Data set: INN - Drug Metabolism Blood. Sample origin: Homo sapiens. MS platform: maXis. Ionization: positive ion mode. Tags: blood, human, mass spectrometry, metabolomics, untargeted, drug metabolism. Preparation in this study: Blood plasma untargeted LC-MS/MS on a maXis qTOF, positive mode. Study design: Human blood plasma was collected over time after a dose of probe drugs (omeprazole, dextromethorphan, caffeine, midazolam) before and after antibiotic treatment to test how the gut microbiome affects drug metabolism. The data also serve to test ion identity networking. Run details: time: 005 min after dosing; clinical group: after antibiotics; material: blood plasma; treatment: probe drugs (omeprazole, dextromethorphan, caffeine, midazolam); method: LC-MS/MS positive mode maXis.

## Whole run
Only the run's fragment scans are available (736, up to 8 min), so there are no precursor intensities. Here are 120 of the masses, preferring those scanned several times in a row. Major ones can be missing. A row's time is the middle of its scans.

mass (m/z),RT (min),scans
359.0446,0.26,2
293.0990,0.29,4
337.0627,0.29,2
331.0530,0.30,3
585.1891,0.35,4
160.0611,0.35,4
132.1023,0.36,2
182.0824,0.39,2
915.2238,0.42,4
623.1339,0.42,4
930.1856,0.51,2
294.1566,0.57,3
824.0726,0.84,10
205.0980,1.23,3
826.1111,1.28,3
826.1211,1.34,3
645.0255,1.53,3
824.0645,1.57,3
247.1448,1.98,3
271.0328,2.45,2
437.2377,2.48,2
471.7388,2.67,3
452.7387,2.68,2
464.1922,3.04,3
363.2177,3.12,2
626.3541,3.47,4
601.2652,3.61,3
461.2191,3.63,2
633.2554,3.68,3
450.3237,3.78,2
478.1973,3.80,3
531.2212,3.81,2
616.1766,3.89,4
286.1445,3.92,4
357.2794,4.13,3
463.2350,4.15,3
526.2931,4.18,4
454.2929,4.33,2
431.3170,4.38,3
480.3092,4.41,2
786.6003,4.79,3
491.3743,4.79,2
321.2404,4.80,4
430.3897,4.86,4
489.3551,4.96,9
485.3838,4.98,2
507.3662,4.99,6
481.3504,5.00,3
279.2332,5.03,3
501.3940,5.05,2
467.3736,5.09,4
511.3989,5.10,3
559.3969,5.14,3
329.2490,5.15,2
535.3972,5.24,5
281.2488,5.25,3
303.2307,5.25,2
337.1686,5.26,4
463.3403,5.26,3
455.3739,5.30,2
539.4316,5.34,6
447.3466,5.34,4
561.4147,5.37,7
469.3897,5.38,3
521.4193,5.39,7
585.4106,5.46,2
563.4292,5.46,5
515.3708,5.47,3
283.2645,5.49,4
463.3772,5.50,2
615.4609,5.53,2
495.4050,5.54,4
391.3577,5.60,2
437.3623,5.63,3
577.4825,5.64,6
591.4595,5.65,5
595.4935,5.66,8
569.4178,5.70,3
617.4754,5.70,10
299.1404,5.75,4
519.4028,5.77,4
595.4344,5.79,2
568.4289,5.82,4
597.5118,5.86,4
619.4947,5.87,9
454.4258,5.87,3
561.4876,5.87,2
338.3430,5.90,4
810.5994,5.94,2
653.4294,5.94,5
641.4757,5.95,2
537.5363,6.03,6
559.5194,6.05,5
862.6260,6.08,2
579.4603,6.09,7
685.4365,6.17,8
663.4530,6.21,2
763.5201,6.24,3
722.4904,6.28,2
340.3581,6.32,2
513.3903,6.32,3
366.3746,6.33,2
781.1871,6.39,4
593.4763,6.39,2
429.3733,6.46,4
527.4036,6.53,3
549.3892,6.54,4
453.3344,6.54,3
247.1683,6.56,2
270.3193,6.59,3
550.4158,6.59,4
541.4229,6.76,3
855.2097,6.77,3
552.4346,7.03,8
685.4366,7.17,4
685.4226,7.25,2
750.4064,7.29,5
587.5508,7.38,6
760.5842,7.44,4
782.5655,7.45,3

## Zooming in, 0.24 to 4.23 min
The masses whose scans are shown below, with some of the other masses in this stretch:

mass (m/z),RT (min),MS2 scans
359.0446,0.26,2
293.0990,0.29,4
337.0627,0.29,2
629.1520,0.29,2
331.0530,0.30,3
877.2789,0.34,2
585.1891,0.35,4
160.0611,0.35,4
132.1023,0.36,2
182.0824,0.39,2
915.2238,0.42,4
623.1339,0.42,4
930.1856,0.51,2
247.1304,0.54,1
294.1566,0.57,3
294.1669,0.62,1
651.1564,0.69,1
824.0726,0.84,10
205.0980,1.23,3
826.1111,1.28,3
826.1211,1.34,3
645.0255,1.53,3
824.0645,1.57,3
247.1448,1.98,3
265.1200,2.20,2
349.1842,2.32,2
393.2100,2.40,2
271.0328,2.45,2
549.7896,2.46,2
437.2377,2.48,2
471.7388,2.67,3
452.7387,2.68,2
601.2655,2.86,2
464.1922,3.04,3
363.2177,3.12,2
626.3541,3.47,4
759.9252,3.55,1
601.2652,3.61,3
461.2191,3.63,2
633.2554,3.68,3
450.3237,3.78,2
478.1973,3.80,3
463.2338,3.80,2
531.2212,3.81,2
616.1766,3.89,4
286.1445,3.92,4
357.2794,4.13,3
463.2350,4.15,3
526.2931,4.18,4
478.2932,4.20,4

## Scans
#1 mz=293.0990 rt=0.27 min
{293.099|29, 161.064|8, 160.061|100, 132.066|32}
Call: Neutral formula C10H16N2O8 ([M+H]+); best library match EDTA, SMILES O=C(O)CN(CCN(CC(=O)O)CC(=O)O)CC(=O)O. Class: Carboxylic acids and derivatives.
Peaks:
  m/z 293.099 C10H17N2O8+ (precursor)
  m/z 160.061 C6H10NO4+
  m/z 132.066 C5H10NO3+

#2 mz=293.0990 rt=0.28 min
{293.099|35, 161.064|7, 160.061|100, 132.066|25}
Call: Best structure, with high confidence: EDTA, O=C(O)CN(CCN(CC(=O)O)CC(=O)O)CC(=O)O (C10H16N2O8, [M+H]+). Class: Carboxylic acids and derivatives.
Peaks:
  m/z 293.099 C10H17N2O8+ (precursor)
  m/z 160.061 C6H10NO4+
  m/z 132.066 C5H10NO3+
Possible structures for C10H16N2O8 [M+H]+ (probability):
  EDTA, O=C(O)CN(CCN(CC(=O)O)CC(=O)O)CC(=O)O (94%)
  other (6%)

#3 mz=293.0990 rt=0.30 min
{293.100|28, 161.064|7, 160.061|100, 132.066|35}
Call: C10H16N2O8, seen as [M+H]+. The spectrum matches EDTA, C(=O)(O)CN(CCN(CC(=O)O)CC(=O)O)CC(=O)O (MSI level 2). No standard was run, so an isomer is possible. Class: Carboxylic acids and derivatives.
Peaks:
  m/z 293.100 C10H17N2O8+ (precursor)
  m/z 160.061 C6H10NO4+
  m/z 132.066 C5H10NO3+

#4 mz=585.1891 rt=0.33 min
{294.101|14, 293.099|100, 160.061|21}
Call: Appears at about the same time as scan 1, and the two masses fit one molecule, C10H16N2O8, as [M+H]+ there and [2M+H]+ here. That would make the ion C20H33N4O16+.
Peaks:
  m/z 160.061 C6H10NO4+

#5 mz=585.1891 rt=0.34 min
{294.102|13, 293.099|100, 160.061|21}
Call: Elutes with scan 1, and the two masses fit one molecule, C10H16N2O8, as [M+H]+ there and [2M+H]+ here. So this ion is probably C20H33N4O16+.
Peaks:
  m/z 160.061 C6H10NO4+

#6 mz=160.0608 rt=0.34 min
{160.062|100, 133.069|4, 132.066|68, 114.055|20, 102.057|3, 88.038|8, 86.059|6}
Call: The ion is C6H10NO4+. Possibly formed in the source.
Peaks:
  m/z 160.062 C6H10NO4+ (precursor)
  m/z 132.066 C5H10NO3+
  m/z 114.055 C5H8NO2+
  m/z 102.057 C4H8NO2+
  m/z 88.038 C3H6NO2+
  m/z 86.059 C4H8NO+

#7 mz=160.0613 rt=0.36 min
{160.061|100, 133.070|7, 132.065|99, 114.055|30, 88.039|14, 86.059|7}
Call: The ion is C6H10NO4+. Possibly formed in the source.
Peaks:
  m/z 160.061 C6H10NO4+ (precursor)
  m/z 132.065 C5H10NO3+
  m/z 114.055 C5H8NO2+
  m/z 88.039 C3H6NO2+
  m/z 86.059 C4H8NO+

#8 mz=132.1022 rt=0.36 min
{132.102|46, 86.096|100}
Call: C6H14NO2+; most likely C6H13NO2 as [M+H]+. No structure assigned.
Peaks:
  m/z 132.102 C6H14NO2+ (precursor)
  m/z 86.096 C5H12N+
Possible structures for C6H13NO2 [M+H]+ (probability):
  2-(propylamino)propanoic acid, CCCNC(C)C(=O)O (10%)
  Leucine, CC(C)CC(N)C(=O)O (9%)
  other (81%)

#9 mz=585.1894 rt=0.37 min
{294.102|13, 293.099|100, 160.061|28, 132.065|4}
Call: Elutes with scan 1, and the two masses fit one molecule, C10H16N2O8, as [M+H]+ there and [2M+H]+ here. That would make the ion C20H33N4O16+.
Peaks:
  m/z 160.061 C6H10NO4+
  m/z 132.065 C5H10NO3+

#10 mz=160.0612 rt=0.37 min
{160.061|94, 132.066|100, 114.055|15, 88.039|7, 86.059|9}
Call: The ion is C6H10NO4+. Possibly formed in the source.
Peaks:
  m/z 160.061 C6H10NO4+ (precursor)
  m/z 132.066 C5H10NO3+
  m/z 114.055 C5H8NO2+
  m/z 88.039 C3H6NO2+
  m/z 86.059 C4H8NO+

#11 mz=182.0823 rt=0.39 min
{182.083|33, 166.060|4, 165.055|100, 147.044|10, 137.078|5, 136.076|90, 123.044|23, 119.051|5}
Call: Neutral formula C9H11NO3 ([M+H]+); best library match Tyrosine, SMILES NC(Cc1ccc(O)cc1)C(=O)O. No standard was run, so an isomer is possible. (Organic acids and derivatives / Carboxylic acids and derivatives).
Peaks:
  m/z 182.083 C9H12NO3+ (precursor)
  m/z 165.055 C9H9O3+
  m/z 147.044 C9H7O2+
  m/z 136.076 C8H10NO+
  m/z 123.044 C7H7O2+
  m/z 119.051 C8H7O+

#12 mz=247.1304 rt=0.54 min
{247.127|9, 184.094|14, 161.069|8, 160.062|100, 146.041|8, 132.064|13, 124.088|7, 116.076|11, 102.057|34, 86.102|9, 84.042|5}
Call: The ion is C10H19N2O5+. Class: Carboxylic acids and derivatives. A better scan would help confirm this.
Peaks:
  m/z 247.127 C10H19N2O5+ (precursor)
  m/z 132.064 C5H10NO3+

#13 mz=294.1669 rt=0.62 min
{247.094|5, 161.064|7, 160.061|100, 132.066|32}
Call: Tentative formulas, best first: C16H24NO4+, score 0.17.

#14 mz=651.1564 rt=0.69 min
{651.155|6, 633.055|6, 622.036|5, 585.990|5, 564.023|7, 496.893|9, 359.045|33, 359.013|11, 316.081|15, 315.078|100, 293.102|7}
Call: Tentative formulas, best first: C29H31O17+, score 0.50.

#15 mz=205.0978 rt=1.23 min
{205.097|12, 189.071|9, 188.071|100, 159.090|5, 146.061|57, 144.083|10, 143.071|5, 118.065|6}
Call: Neutral formula C11H12N2O2 ([M+H]+); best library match Tryptophan, SMILES c1cccc2[nH]cc(CC(N)C(=O)O)c12. Alternative with the same formula: O=C(O)CNCc1c[nH]c2ccccc12. Belongs to Indoles and derivatives.
Peaks:
  m/z 205.097 C11H13N2O2+ (precursor)
  m/z 188.071 C11H10NO2+
  m/z 159.090 C10H11N2+
  m/z 146.061 C9H8NO+
  m/z 144.083 C10H10N+
  m/z 118.065 C8H8N+

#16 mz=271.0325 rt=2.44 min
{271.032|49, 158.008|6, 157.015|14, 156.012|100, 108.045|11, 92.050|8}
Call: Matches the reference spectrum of sulfamethizole. Formula C9H10N4O2S2, ion [M+H]+, structure O=S(=O)(Nc1nnc(C)s1)c1ccc(N)cc1. No standard was run, so an isomer is possible.
Peaks:
  m/z 271.032 C9H11N4O2S2+ (precursor)
  m/z 158.008 C6H8NS2+
  m/z 156.012 C6H6NO2S+
  m/z 108.045 C6H6NO+
  m/z 92.050 C6H6N+

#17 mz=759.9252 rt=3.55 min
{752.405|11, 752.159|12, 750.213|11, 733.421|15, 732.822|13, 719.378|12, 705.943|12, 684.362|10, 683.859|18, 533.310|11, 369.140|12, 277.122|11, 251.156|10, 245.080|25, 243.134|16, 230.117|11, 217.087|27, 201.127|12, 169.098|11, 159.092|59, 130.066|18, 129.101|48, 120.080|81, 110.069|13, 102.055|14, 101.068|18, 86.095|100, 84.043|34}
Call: Low-mass fragments fit 102.055 C4H8NO2+, 86.095 C5H12N+.

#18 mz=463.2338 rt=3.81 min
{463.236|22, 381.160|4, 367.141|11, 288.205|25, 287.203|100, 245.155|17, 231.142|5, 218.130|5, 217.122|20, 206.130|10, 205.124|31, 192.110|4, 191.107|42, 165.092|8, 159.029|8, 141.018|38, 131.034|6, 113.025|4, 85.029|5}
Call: The ion is C25H35O8+.
Peaks:
  m/z 463.236 C25H35O8+ (precursor)
  m/z 367.141 C18H23O8+
  m/z 287.203 C19H27O2+
  m/z 245.155 C16H21O2+
  m/z 217.122 C14H17O2+
  m/z 205.124 C13H17O2+
  m/z 191.107 C12H15O2+
  m/z 165.092 C10H13O2+
  m/z 159.029 C6H7O5+
  m/z 141.018 C6H5O4+
  m/z 131.034 C5H7O4+
  m/z 113.025 C5H5O3+
  m/z 85.029 C4H5O2+

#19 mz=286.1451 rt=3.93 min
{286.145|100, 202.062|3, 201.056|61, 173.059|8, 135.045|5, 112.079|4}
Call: Neutral formula C17H19NO3 ([M+H]+); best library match Piperine, SMILES C1CCCCN1C(=O)C=CC=Cc1ccc2c(c1)OCO2. (Alkaloids and derivatives).
Peaks:
  m/z 286.145 C17H20NO3+ (precursor)
  m/z 201.056 C12H9O3+
  m/z 173.059 C11H9O2+
  m/z 135.045 C8H7O2+

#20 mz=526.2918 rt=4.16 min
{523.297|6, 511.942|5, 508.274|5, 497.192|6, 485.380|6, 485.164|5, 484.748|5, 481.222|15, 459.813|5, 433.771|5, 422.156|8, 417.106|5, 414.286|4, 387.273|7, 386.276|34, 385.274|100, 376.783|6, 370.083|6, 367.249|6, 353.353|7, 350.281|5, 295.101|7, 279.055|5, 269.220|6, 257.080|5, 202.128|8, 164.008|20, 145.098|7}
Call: Lipid: LPE 22:6 (C27H44NO7P, [M+H]+).
Peaks:
  m/z 385.274 C25H37O3+

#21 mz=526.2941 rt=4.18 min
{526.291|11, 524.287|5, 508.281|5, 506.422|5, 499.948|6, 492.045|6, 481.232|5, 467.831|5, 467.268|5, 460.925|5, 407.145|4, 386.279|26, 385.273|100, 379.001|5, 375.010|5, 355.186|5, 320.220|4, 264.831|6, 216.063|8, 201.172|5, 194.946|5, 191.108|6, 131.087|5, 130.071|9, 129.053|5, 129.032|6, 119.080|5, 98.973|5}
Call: LPE 22:6, C27H44NO7P, [M+H]+; lysophosphatidylethanolamine by its class-specific fragments. Double-bond position and branching are not determined.
Peaks:
  m/z 508.281 C27H43NO6P+
  m/z 481.232 C25H38O7P+
  m/z 385.273 C25H37O3+
  m/z 355.186 C15H32O7P+
  m/z 320.220 C19H30NO3+
  m/z 216.063 C5H15NO6P+
  m/z 191.108 C12H15O2+
  m/z 131.087 C10H11+

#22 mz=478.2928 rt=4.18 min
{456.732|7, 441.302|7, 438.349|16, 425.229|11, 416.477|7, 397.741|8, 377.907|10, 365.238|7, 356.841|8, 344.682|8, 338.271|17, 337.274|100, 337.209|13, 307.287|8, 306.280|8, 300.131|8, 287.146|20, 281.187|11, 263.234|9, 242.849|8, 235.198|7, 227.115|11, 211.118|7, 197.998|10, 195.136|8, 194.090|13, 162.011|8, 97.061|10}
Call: LPE 18:2, C23H44NO7P, [M+H]+; lysophosphatidylethanolamine by its class-specific fragments. The chain is known only by its carbons and double bonds.
Peaks:
  m/z 338.271 C20H36NO3+
  m/z 337.274 C21H37O3+
  m/z 306.280 C20H36NO+
  m/z 281.187 C13H30O4P+
  m/z 263.234 C18H31O+

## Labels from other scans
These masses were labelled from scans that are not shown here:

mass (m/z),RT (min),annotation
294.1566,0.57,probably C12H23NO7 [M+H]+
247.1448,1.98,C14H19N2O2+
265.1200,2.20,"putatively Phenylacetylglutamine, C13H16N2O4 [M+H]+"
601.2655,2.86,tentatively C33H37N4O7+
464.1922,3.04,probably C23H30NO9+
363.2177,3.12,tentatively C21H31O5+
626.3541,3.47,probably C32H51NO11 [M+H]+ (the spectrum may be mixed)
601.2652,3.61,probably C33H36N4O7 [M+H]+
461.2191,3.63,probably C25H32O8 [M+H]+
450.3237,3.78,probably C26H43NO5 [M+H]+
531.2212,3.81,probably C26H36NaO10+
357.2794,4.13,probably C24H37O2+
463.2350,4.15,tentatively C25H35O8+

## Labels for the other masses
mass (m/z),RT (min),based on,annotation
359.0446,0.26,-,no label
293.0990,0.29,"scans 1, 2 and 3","putatively EDTA, C10H16N2O8 [M+H]+, usually a lab contaminant"
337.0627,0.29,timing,"probably [M+2Na-H]+ of the molecule that gives 293.0990 (putatively EDTA), usually a lab contaminant"
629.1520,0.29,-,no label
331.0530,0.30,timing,"probably [M+K]+ of the molecule that gives 293.0990 (putatively EDTA), usually a lab contaminant"
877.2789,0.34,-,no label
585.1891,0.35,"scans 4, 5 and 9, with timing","probably [2M+H]+ of the molecule that gives 293.0990 (putatively EDTA), usually a lab contaminant"
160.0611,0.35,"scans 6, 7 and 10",C6H10NO4+
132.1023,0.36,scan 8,probably C6H13NO2 [M+H]+
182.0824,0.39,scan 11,"putatively Tyrosine, C9H11NO3 [M+H]+"
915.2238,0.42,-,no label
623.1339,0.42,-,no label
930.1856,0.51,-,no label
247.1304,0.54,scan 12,probably C10H19N2O5+
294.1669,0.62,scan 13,no label
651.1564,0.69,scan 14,no label
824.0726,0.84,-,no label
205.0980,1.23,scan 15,"putatively Tryptophan or an isomer, C11H12N2O2 [M+H]+"
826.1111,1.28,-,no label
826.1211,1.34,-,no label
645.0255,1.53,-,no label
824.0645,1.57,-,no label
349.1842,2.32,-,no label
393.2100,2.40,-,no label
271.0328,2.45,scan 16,"putatively sulfamethizole, C9H10N4O2S2 [M+H]+, often an added standard"
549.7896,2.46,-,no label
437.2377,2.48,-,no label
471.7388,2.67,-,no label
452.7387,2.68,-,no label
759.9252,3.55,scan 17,no label
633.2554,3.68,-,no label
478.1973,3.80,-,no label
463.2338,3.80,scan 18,C25H35O8+
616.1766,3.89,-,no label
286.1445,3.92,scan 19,"putatively Piperine, C17H19NO3 [M+H]+"
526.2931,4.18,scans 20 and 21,"LPE 22:6, C27H44NO7P [M+H]+"
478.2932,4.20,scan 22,"LPE 18:2, C23H44NO7P [M+H]+"

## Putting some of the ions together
- At 0.29 min, 4 masses probably come from one molecule, putatively EDTA (C10H16N2O8), usually a lab contaminant: 293.0990 [M+H]+, 331.0530 [M+K]+, 337.0627 [M+2Na-H]+ and 585.1891 [2M+H]+.